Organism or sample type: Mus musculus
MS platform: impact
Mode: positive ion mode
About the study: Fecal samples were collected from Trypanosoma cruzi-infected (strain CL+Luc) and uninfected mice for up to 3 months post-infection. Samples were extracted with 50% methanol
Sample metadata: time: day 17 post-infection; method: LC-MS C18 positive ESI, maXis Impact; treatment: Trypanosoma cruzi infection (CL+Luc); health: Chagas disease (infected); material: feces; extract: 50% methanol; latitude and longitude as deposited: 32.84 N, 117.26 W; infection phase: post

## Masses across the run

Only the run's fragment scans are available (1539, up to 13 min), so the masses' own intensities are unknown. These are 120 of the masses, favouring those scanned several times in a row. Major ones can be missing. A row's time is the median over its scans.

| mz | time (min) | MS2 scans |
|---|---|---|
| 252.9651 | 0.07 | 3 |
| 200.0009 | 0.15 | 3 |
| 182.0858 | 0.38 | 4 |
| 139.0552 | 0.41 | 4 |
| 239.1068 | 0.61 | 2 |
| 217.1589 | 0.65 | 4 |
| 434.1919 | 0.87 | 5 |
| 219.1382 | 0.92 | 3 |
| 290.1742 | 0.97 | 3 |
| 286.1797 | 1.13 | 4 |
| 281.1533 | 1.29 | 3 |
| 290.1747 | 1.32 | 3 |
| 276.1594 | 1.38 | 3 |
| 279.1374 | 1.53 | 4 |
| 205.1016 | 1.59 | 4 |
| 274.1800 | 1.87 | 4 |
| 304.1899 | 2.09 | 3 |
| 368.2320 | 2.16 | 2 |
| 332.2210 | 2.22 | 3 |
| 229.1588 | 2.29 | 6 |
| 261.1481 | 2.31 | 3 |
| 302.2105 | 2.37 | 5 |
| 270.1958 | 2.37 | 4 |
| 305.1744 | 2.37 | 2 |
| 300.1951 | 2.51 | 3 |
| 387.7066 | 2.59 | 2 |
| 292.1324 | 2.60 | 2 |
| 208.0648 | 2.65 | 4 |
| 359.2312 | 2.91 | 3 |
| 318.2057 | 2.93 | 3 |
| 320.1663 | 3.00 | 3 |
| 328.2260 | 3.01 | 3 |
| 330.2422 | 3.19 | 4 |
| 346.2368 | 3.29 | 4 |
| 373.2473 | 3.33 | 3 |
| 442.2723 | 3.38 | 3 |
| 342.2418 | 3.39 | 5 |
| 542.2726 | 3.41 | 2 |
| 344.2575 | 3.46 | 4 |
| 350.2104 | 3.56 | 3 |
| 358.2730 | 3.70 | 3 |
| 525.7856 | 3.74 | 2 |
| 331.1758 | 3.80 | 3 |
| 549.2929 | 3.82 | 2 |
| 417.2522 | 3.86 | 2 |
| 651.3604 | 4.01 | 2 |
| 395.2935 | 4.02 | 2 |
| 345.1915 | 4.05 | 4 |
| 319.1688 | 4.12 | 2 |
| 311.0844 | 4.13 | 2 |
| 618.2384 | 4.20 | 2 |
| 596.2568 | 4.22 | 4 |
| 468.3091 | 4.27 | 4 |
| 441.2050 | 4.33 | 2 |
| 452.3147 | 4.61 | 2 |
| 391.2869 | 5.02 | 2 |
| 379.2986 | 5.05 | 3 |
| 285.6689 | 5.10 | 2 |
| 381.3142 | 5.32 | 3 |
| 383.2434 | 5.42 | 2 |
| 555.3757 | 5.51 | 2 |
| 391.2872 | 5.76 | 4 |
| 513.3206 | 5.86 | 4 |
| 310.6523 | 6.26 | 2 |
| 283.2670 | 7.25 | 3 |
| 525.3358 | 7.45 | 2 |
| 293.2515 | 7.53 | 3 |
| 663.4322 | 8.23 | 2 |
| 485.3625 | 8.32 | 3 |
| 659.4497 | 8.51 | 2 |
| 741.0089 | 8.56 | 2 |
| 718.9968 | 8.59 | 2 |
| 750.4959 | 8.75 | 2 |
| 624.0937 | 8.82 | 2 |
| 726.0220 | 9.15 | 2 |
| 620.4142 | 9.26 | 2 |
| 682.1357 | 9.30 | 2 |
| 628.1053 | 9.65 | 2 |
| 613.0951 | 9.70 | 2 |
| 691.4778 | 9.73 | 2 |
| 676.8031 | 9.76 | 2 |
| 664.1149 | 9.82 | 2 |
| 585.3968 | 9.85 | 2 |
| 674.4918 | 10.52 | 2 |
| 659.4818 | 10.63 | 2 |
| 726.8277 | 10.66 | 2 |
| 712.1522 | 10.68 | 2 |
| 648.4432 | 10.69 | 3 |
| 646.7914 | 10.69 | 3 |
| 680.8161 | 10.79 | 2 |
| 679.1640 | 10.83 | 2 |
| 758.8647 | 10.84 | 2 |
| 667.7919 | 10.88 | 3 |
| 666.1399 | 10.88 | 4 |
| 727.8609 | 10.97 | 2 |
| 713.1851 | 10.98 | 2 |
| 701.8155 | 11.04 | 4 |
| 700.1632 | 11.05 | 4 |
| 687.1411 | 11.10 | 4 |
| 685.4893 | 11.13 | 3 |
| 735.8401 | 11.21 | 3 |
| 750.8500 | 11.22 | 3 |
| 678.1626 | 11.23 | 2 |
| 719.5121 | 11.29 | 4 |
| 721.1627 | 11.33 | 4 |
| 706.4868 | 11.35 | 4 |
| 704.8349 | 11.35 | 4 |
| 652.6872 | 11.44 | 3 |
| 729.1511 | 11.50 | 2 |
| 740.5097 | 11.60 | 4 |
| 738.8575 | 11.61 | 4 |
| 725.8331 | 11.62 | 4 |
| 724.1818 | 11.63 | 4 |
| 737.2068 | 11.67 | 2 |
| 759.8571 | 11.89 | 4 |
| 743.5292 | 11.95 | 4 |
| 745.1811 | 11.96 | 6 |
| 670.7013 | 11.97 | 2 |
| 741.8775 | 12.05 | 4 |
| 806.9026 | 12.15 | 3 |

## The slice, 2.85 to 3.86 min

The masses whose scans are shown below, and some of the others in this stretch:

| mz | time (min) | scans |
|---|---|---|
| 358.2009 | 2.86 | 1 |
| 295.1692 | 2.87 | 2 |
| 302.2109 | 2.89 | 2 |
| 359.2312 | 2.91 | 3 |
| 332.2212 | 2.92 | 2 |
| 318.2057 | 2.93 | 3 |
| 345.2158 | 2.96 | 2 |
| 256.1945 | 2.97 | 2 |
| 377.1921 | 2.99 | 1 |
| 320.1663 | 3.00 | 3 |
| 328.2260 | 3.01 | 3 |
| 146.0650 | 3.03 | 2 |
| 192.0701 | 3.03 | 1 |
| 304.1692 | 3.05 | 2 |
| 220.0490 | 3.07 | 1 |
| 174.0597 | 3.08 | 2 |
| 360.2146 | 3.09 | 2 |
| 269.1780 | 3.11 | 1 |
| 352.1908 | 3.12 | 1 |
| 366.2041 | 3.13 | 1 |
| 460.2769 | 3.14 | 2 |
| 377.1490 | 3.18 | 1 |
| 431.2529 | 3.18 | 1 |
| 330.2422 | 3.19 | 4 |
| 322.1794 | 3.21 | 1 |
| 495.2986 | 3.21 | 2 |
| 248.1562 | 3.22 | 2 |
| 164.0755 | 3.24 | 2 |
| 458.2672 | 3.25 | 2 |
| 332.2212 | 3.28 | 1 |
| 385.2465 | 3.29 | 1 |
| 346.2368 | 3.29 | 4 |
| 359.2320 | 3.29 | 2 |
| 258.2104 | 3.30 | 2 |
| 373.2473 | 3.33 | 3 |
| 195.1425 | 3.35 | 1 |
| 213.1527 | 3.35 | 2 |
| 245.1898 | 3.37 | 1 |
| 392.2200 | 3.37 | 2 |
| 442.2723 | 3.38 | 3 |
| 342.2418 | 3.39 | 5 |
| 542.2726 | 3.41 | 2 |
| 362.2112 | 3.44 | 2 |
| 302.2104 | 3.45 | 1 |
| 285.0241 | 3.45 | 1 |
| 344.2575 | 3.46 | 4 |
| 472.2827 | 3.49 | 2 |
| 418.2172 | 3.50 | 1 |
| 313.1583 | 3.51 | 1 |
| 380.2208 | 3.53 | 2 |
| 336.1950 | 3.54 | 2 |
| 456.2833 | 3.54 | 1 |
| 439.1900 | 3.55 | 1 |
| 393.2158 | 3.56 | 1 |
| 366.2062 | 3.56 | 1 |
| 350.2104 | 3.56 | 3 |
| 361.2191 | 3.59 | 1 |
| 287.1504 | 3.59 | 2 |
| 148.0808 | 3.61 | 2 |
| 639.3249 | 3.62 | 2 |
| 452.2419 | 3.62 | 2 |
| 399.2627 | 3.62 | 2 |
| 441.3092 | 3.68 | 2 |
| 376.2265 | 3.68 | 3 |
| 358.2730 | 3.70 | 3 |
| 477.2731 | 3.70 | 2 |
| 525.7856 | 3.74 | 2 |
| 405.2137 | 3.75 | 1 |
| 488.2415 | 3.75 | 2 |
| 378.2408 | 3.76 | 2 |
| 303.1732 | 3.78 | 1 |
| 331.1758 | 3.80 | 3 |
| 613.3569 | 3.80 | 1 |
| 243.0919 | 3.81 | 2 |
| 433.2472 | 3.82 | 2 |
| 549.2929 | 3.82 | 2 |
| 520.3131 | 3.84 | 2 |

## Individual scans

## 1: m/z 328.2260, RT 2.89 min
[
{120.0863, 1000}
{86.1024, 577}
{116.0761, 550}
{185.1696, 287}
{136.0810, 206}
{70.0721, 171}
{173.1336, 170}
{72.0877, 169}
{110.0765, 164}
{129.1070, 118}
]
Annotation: Ion formula probably C16H30N3O4+. This scan alone may not settle the call. Much of the strong signal is not assigned to this ion.

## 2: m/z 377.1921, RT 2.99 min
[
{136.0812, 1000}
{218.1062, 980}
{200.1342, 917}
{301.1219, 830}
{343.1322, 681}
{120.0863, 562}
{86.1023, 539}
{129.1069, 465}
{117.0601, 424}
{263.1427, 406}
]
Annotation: Composition C16H29N2O8+; not identified further. This scan alone may not settle the call. Much of the strong signal is not assigned to this ion.

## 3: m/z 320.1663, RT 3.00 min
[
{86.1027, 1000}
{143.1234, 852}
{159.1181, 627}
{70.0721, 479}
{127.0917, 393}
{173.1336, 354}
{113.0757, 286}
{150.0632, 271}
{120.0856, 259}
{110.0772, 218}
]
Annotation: Composition C13H26N3O4S+; not identified further. This scan alone may not settle the call. Much of the strong signal is not assigned to this ion.

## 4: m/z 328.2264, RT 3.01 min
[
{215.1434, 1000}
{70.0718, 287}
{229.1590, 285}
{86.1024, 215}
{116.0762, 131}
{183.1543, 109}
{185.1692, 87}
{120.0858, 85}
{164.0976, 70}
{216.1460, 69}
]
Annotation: C16H30N3O4+; most likely C16H29N3O4 as [M+H]+. No structure assigned.
Annotated peaks: m/z 215.1434 C15H19O+

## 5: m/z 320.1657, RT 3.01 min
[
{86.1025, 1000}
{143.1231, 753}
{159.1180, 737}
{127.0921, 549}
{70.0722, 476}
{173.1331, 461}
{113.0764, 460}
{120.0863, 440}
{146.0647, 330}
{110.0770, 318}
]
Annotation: Ion formula probably C13H26N3O4S+. This scan alone may not settle the call. Much of the strong signal is not assigned to this ion.

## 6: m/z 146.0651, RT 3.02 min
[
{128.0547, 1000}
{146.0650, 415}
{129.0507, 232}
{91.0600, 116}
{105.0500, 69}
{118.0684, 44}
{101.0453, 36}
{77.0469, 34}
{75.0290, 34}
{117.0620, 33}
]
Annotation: C6H12NOS+; most likely C6H11NOS as [M+H]+. No structure assigned. This scan alone may not settle the call.
Annotated peaks: m/z 118.0684 C5H12NS+ (loss of CO) | m/z 128.0547 C6H10NS+ (loss of H2O) | m/z 146.0650 C6H12NOS+ (precursor)

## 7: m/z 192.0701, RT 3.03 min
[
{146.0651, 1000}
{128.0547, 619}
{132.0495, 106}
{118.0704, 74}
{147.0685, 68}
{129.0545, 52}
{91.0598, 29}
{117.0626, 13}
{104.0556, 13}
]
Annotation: Tentatively N-acetyl-dl-methionine, CSCCC(NC(C)=O)C(=O)O (C7H13NO3S, [M+H]+).
Annotated peaks: m/z 118.0704 C5H12NS+ (loss of C2H2O3) | m/z 128.0547 C6H10NS+ (loss of CH2O2 + H2O) | m/z 129.0545 C6H9O3+ (loss of CH5NS) | m/z 132.0495 C5H10NOS+ (loss of C2H4O2) | m/z 146.0651 C6H12NOS+ (loss of CH2O2)
Chance of each structure for C7H13NO3S [M+H]+: 0.52 N-acetyl-dl-methionine, CSCCC(NC(C)=O)C(=O)O | 0.05 CC(=O)CNC(CCS)C(=O)O | 0.43 none of these

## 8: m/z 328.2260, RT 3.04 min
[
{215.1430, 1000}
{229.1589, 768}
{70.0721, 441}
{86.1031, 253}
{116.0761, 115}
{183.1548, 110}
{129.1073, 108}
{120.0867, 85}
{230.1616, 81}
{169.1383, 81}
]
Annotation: C16H30N3O4+; most likely C16H29N3O4 as [M+H]+. No structure assigned.

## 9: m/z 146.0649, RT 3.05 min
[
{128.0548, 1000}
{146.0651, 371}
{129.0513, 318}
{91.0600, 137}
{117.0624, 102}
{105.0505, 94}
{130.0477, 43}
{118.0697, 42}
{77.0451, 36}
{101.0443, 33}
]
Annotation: C6H12NOS+; most likely C6H11NOS as [M+H]+. No structure assigned. This scan alone may not settle the call.
Annotated peaks: m/z 118.0697 C5H12NS+ (loss of CO) | m/z 128.0548 C6H10NS+ (loss of H2O) | m/z 146.0651 C6H12NOS+ (precursor)

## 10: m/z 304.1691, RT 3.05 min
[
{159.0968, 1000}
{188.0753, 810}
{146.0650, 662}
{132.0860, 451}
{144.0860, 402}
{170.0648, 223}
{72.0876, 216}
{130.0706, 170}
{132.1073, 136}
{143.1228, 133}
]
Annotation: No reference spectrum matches. Formula candidates: C13H26N3O3S+ 0.79. If right, neutral C13H25N3O3S, [M+H]+. Under C13H26N3O3S+: assigned product ions: 188.0753 C8H14NO2S+, 170.0648 C8H12NOS+, 159.0968 C7H15N2S+, 146.0650 C6H12NOS+, 144.0860 C7H14NS+, 132.0860 C6H14NS+, 130.0706 C6H12NS+.

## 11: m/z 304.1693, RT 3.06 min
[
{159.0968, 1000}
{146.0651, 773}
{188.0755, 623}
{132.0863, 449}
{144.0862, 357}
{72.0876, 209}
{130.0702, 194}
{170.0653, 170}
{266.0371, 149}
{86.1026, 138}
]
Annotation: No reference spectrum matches. Formula candidates: C13H26N3O3S+ 0.67. If right, neutral C13H25N3O3S, [M+H]+. Under C13H26N3O3S+: assigned product ions: 188.0755 C8H14NO2S+, 170.0653 C8H12NOS+, 159.0968 C7H15N2S+, 146.0651 C6H12NOS+, 144.0862 C7H14NS+, 132.0863 C6H14NS+, 130.0702 C6H12NS+.

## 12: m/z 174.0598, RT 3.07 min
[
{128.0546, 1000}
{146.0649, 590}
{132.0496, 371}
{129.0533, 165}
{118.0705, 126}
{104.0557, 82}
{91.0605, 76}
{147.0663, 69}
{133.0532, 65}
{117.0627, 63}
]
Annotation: Appears at about the same time as scan 7, and the two masses fit one molecule, C7H13NO3S, as [M+H]+ there and [M+H-H2O]+ here. The ion is then C7H12NO2S+.
Annotated peaks: m/z 118.0705 C5H12NS+ (loss of C2O2) | m/z 128.0546 C6H10NS+ (loss of CH2O2) | m/z 132.0496 C5H10NOS+ (loss of C2H2O) | m/z 146.0649 C6H12NOS+ (loss of CO)
Chance of each structure for C7H13NO3S [M+H-H2O]+: 0.21 N-acetyl-dl-methionine, CSCCC(NC(C)=O)C(=O)O | 0.79 none of these

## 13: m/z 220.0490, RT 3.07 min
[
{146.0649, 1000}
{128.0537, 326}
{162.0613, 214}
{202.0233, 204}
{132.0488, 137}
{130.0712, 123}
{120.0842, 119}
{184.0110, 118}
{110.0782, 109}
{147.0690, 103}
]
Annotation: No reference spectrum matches. Formula candidates: C8H14NO2S2+ 0.08.

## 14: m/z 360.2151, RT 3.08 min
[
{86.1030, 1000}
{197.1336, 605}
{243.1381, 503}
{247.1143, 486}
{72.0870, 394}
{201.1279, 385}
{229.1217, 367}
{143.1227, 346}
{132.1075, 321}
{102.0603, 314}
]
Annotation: C16H30N3O6+; most likely C16H29N3O6 as [M+H]+. No structure assigned. Much of the strong signal is not assigned to this ion.

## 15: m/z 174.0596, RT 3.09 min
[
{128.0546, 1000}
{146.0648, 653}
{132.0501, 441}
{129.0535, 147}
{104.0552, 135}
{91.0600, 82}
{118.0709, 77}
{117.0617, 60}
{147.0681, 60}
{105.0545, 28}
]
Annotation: Appears at about the same time as scan 7, and together they fit one molecule, C7H13NO3S, as [M+H]+ there and [M+H-H2O]+ here. The ion is then C7H12NO2S+.
Annotated peaks: m/z 128.0546 C6H10NS+ (loss of CH2O2) | m/z 132.0501 C5H10NOS+ (loss of C2H2O) | m/z 146.0648 C6H12NOS+ (loss of CO)
Chance of each structure for C7H13NO3S [M+H-H2O]+: 0.21 N-acetyl-dl-methionine, CSCCC(NC(C)=O)C(=O)O | 0.79 none of these

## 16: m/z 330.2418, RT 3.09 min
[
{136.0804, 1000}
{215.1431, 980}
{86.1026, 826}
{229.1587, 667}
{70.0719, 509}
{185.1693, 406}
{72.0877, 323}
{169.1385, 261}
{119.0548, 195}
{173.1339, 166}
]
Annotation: Ion formula probably C16H32N3O4+. This scan alone may not settle the call. Much of the strong signal is not assigned to this ion.

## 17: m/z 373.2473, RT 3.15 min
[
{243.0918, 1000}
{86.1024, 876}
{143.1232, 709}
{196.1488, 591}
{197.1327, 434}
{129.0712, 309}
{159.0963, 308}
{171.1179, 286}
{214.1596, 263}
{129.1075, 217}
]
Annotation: Ion formula probably C17H33N4O5+. Much of the strong signal is not assigned to this ion.

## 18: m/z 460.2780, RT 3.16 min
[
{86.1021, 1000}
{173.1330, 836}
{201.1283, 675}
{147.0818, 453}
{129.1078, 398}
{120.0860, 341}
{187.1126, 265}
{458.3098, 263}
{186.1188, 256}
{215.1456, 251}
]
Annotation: Ion formula probably C20H38N5O7+.
Annotated peaks: m/z 147.0818 C10H11O+ | m/z 173.1330 C13H17+ | m/z 187.1126 C13H15O+ | m/z 201.1283 C14H17O+ | m/z 215.1456 C15H19O+

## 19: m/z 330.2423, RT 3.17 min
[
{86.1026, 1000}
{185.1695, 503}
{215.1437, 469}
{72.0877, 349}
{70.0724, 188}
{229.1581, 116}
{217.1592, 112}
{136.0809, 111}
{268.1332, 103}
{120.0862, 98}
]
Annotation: Ion formula probably C16H32N3O4+. This scan alone may not settle the call. Much of the strong signal is not assigned to this ion.

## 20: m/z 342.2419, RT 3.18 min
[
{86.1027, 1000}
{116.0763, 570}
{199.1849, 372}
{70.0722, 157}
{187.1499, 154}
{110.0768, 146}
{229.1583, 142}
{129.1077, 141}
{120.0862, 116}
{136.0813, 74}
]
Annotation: Ion formula probably C17H32N3O4+. Much of the strong signal is not assigned to this ion.

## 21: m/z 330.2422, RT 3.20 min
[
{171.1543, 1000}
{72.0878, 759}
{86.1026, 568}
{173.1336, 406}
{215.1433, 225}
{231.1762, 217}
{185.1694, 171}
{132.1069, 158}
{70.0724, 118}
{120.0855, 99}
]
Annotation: Ion formula probably C16H32N3O4+. Much of the strong signal is not assigned to this ion.

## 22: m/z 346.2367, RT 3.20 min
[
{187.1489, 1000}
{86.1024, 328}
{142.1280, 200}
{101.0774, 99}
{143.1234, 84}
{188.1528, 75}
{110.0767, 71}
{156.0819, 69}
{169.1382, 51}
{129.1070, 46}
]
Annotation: C16H32N3O5+; most likely C16H31N3O5 as [M+H]+. No structure assigned. This scan alone may not settle the call.
Annotated peaks: m/z 156.0819 C11H10N+ | m/z 187.1489 C14H19+

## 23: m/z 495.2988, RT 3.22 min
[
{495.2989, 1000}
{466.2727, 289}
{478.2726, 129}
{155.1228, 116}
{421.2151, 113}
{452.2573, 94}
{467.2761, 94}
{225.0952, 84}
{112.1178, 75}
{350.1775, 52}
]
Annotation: C28H39N4O4+; most likely C28H38N4O4 as [M+H]+. No structure assigned. Likely class: Macrolactams.
Annotated peaks: m/z 350.1775 C22H24NO3+ | m/z 421.2151 C25H29N2O4+ (loss of C3H10N2) | m/z 452.2573 C26H34N3O4+ (loss of C2H5N) | m/z 466.2727 C27H36N3O4+ (loss of CH3N) | m/z 478.2726 C28H36N3O4+ (loss of NH3) | m/z 495.2989 C28H39N4O4+ (precursor)
Chance of each structure for C28H38N4O4 [M+H]+: 0.17 O=C1CC2NCCCNCCCCN(CCCN1)C(=O)CCc1ccc(O)c(c1)Oc1ccc2cc1 (in silico) | 0.83 none of these

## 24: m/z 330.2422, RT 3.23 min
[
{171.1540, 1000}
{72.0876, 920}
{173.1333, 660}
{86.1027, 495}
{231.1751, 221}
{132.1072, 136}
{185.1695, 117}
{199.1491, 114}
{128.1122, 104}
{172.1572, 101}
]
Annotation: Ion formula probably C16H32N3O4+. This scan alone may not settle the call. Much of the strong signal is not assigned to this ion.

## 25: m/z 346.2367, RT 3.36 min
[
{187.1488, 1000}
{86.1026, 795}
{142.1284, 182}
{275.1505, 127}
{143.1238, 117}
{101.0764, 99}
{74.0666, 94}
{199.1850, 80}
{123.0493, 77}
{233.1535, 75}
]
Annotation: C16H32N3O5+; most likely C16H31N3O5 as [M+H]+. No structure assigned.
Annotated peaks: m/z 187.1488 C14H19+

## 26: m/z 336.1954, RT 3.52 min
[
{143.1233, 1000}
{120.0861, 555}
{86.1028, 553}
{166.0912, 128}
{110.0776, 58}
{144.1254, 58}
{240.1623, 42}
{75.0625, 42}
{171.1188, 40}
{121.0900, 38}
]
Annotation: Ion formula probably C17H26N3O4+. This scan alone may not settle the call. Much of the strong signal is not assigned to this ion.

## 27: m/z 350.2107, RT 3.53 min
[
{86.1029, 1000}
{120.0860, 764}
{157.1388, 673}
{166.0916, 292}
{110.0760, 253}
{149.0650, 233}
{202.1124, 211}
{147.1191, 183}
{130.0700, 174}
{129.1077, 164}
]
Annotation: Ion formula probably C18H28N3O4+. Much of the strong signal is not assigned to this ion.

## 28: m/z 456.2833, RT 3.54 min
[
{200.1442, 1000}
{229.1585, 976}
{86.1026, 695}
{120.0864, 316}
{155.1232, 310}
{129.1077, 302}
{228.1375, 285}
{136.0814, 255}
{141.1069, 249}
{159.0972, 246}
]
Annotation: Ion formula probably C21H38N5O6+. This scan alone may not settle the call.

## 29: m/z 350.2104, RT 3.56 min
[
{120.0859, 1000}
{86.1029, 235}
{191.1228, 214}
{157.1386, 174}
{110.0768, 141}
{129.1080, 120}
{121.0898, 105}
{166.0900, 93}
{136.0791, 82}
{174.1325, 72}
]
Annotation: C18H28N3O4+; most likely C18H27N3O4 as [M+H]+. No structure assigned. Much of the strong signal is not assigned to this ion.

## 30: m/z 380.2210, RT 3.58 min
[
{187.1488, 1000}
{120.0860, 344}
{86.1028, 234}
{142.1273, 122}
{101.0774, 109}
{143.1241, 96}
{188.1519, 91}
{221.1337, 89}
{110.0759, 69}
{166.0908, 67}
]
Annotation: C19H30N3O5+; most likely C19H29N3O5 as [M+H]+. No structure assigned.
Annotated peaks: m/z 187.1488 C14H19+ | m/z 221.1337 C17H17+
Chance of each structure for C19H29N3O5 [M+H]+: 0.12 Thr-Leu-Phe, CC(C)CC(NC(=O)C(N)C(C)O)C(=O)NC(Cc1ccccc1)C(=O)O | 0.11 Thr-Ile-Phe, CCC(C)C(NC(=O)C(N)C(C)O)C(=O)NC(Cc1ccccc1)C(=O)O | 0.77 none of these

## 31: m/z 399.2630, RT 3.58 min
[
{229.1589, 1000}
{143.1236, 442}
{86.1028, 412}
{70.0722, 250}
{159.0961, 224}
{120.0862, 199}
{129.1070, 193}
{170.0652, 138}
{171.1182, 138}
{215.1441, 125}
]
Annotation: Composition C19H35N4O5+; not identified further. This scan alone may not settle the call.

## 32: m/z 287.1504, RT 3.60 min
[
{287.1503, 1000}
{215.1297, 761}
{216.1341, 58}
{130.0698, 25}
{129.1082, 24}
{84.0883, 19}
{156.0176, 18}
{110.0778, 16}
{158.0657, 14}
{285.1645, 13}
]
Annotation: Ion formula probably C12H24NaO6+. This scan alone may not settle the call.
Annotated peaks: m/z 215.1297 C11H19O4+ | m/z 287.1503 C12H24NaO6+ (precursor)
Chance of each structure for C12H24O6 [M+Na]+: 0.31 3-[2-[2-(2-propoxyethoxy)ethoxy]ethoxy]propanoic acid, CCCOCCOCCOCCOCCC(=O)O | 0.69 none of these

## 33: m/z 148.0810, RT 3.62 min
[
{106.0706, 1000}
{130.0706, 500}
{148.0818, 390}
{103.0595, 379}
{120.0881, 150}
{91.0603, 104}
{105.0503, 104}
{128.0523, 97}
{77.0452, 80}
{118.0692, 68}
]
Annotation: Ion formula probably C6H14NOS+. This scan alone may not settle the call.
Annotated peaks: m/z 103.0595 C5H11S+ (loss of CH3NO) | m/z 106.0706 C4H12NS+ (loss of C2H2O) | m/z 118.0692 C5H12NS+ (loss of CH2O) | m/z 130.0706 C6H12NS+ (loss of H2O)

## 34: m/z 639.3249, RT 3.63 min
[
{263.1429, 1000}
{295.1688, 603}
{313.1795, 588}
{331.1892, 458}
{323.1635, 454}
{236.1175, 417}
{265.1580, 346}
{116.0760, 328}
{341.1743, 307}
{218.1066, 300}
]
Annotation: Ion formula probably C30H47N4O11+.
Annotated peaks: m/z 331.1892 C15H27N2O6+
Chance of each structure for C30H46N4O11 [M+H]+: 0.14 CC(C)CC(NC(=O)C(NCC(=O)C(O)C(O)C(O)CO)C(C)O)C(=O)NC(Cc1ccccc1)C(=O)N1CCCC1C(=O)O (in silico) | 0.86 none of these

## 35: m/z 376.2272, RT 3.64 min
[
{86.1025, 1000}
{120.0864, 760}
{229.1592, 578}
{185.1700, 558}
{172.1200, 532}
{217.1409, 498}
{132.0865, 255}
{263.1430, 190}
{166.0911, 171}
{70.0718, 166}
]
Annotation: Ion formula probably C20H30N3O4+. This scan alone may not settle the call. Much of the strong signal is not assigned to this ion.

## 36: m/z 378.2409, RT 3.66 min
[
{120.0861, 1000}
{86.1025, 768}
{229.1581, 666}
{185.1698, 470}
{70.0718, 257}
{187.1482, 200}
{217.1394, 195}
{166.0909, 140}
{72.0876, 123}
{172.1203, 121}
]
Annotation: Ion formula probably C20H32N3O4+. Much of the strong signal is not assigned to this ion.

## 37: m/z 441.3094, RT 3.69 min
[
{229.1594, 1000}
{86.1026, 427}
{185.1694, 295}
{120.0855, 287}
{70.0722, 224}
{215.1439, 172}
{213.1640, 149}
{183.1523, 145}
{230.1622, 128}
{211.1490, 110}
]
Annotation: C22H41N4O5+; most likely C22H40N4O5 as [M+H]+. No structure assigned.

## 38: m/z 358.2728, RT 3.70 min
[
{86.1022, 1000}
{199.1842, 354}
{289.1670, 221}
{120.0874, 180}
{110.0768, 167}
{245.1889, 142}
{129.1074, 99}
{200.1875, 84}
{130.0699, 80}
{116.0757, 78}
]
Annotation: Ion formula probably C18H36N3O4+. Much of the strong signal is not assigned to this ion.

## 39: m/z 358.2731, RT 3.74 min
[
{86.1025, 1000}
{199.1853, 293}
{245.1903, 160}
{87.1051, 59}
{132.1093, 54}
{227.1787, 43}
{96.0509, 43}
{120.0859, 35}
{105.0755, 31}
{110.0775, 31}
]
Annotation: Ion formula probably C18H36N3O4+. Much of the strong signal is not assigned to this ion.

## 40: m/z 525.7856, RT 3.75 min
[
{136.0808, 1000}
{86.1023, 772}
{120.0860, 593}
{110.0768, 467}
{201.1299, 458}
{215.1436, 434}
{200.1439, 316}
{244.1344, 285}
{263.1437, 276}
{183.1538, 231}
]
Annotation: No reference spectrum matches. No formula scored well.

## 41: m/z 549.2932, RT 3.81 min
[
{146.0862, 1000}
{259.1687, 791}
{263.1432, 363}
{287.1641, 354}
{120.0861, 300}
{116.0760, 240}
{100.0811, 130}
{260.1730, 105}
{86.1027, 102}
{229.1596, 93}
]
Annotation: Ion formula probably C27H41N4O8+.
Annotated peaks: m/z 229.1596 C16H21O+

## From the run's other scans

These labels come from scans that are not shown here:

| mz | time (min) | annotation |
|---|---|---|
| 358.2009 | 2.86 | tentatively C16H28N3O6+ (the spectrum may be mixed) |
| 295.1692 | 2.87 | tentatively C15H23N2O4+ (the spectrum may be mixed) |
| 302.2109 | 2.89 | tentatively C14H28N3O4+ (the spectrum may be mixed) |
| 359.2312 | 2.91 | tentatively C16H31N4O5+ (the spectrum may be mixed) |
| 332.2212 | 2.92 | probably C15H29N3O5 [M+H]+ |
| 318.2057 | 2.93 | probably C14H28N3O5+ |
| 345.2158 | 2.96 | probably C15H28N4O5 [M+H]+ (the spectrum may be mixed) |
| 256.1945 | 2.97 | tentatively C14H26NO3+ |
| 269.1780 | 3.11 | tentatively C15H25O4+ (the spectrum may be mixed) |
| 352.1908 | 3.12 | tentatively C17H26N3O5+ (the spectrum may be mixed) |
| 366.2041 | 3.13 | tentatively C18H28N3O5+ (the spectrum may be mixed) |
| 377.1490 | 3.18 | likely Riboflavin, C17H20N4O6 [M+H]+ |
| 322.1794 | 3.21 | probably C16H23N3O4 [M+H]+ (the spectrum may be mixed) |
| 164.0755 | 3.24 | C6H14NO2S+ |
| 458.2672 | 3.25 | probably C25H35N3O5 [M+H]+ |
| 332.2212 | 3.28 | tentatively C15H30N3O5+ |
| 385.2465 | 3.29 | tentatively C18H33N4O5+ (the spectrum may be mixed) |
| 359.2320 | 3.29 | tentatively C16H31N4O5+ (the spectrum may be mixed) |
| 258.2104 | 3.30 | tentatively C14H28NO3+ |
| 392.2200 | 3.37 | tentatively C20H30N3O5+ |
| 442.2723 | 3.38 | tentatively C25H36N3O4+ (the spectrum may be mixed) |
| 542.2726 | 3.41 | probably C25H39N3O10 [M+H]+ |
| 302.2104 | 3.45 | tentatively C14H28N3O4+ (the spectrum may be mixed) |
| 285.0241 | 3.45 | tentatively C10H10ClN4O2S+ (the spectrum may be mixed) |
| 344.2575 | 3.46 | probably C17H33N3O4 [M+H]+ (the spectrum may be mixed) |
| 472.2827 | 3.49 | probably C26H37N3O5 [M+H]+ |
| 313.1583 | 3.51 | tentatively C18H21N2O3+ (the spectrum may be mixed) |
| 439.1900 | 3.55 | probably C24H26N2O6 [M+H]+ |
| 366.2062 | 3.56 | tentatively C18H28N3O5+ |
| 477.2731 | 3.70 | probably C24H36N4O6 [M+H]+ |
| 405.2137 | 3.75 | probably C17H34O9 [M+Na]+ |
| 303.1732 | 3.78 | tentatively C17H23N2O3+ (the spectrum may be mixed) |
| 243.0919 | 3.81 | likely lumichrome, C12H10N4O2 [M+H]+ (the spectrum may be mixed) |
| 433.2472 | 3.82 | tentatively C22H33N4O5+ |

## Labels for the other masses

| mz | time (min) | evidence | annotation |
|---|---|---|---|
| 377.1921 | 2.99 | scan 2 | probably C16H29N2O8+ (the spectrum may be mixed) |
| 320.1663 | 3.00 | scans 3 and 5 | probably C13H26N3O4S+ (the spectrum may be mixed) |
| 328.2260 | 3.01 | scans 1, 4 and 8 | probably C16H29N3O4 [M+H]+ |
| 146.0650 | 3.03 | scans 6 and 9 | probably C6H11NOS [M+H]+ |
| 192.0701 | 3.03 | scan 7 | tentatively N-acetyl-dl-methionine, C7H13NO3S [M+H]+ |
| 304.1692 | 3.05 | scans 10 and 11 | unknown |
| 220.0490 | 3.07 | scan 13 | unknown |
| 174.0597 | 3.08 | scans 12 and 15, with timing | probably [M+H-H2O]+ of the molecule that gives 192.0701 (tentatively N-acetyl-dl-methionine) |
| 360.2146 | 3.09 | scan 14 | probably C16H29N3O6 [M+H]+ (the spectrum may be mixed) |
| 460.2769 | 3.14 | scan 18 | tentatively C20H38N5O7+ |
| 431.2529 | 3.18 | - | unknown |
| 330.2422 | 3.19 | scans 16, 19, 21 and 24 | tentatively C16H32N3O4+ (the spectrum may be mixed) |
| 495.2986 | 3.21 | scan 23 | probably C28H38N4O4 [M+H]+ |
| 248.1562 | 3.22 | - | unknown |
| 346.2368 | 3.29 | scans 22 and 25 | probably C16H31N3O5 [M+H]+ |
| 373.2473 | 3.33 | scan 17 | tentatively C17H33N4O5+ (the spectrum may be mixed) |
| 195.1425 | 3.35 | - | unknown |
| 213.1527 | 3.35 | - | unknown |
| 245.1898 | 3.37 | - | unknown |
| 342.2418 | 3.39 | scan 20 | tentatively C17H32N3O4+ (the spectrum may be mixed) |
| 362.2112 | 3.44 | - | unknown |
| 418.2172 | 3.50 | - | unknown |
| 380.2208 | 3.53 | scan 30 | probably C19H29N3O5 [M+H]+ |
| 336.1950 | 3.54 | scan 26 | tentatively C17H26N3O4+ (the spectrum may be mixed) |
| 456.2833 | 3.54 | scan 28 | tentatively C21H38N5O6+ |
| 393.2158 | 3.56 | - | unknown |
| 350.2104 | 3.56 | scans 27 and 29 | probably C18H27N3O4 [M+H]+ (the spectrum may be mixed) |
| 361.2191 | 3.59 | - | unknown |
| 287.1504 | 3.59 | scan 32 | tentatively C12H24NaO6+ |
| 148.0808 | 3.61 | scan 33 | tentatively C6H14NOS+ |
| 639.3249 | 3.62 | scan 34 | tentatively C30H47N4O11+ |
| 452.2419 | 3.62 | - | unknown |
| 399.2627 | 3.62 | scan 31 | probably C19H35N4O5+ |
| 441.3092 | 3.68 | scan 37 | probably C22H40N4O5 [M+H]+ |
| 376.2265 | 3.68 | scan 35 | tentatively C20H30N3O4+ (the spectrum may be mixed) |
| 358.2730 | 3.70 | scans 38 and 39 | tentatively C18H36N3O4+ (the spectrum may be mixed) |
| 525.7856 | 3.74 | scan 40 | unknown |
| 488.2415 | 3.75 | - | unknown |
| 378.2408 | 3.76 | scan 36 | tentatively C20H32N3O4+ (the spectrum may be mixed) |
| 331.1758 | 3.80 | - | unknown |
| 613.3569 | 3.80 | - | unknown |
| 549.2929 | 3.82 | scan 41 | tentatively C27H41N4O8+ |
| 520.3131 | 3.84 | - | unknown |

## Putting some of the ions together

- At 3.03 min, 2 masses probably come from one molecule, tentatively N-acetyl-dl-methionine (C7H13NO3S): 192.0701 [M+H]+ and 174.0597 [M+H-H2O]+.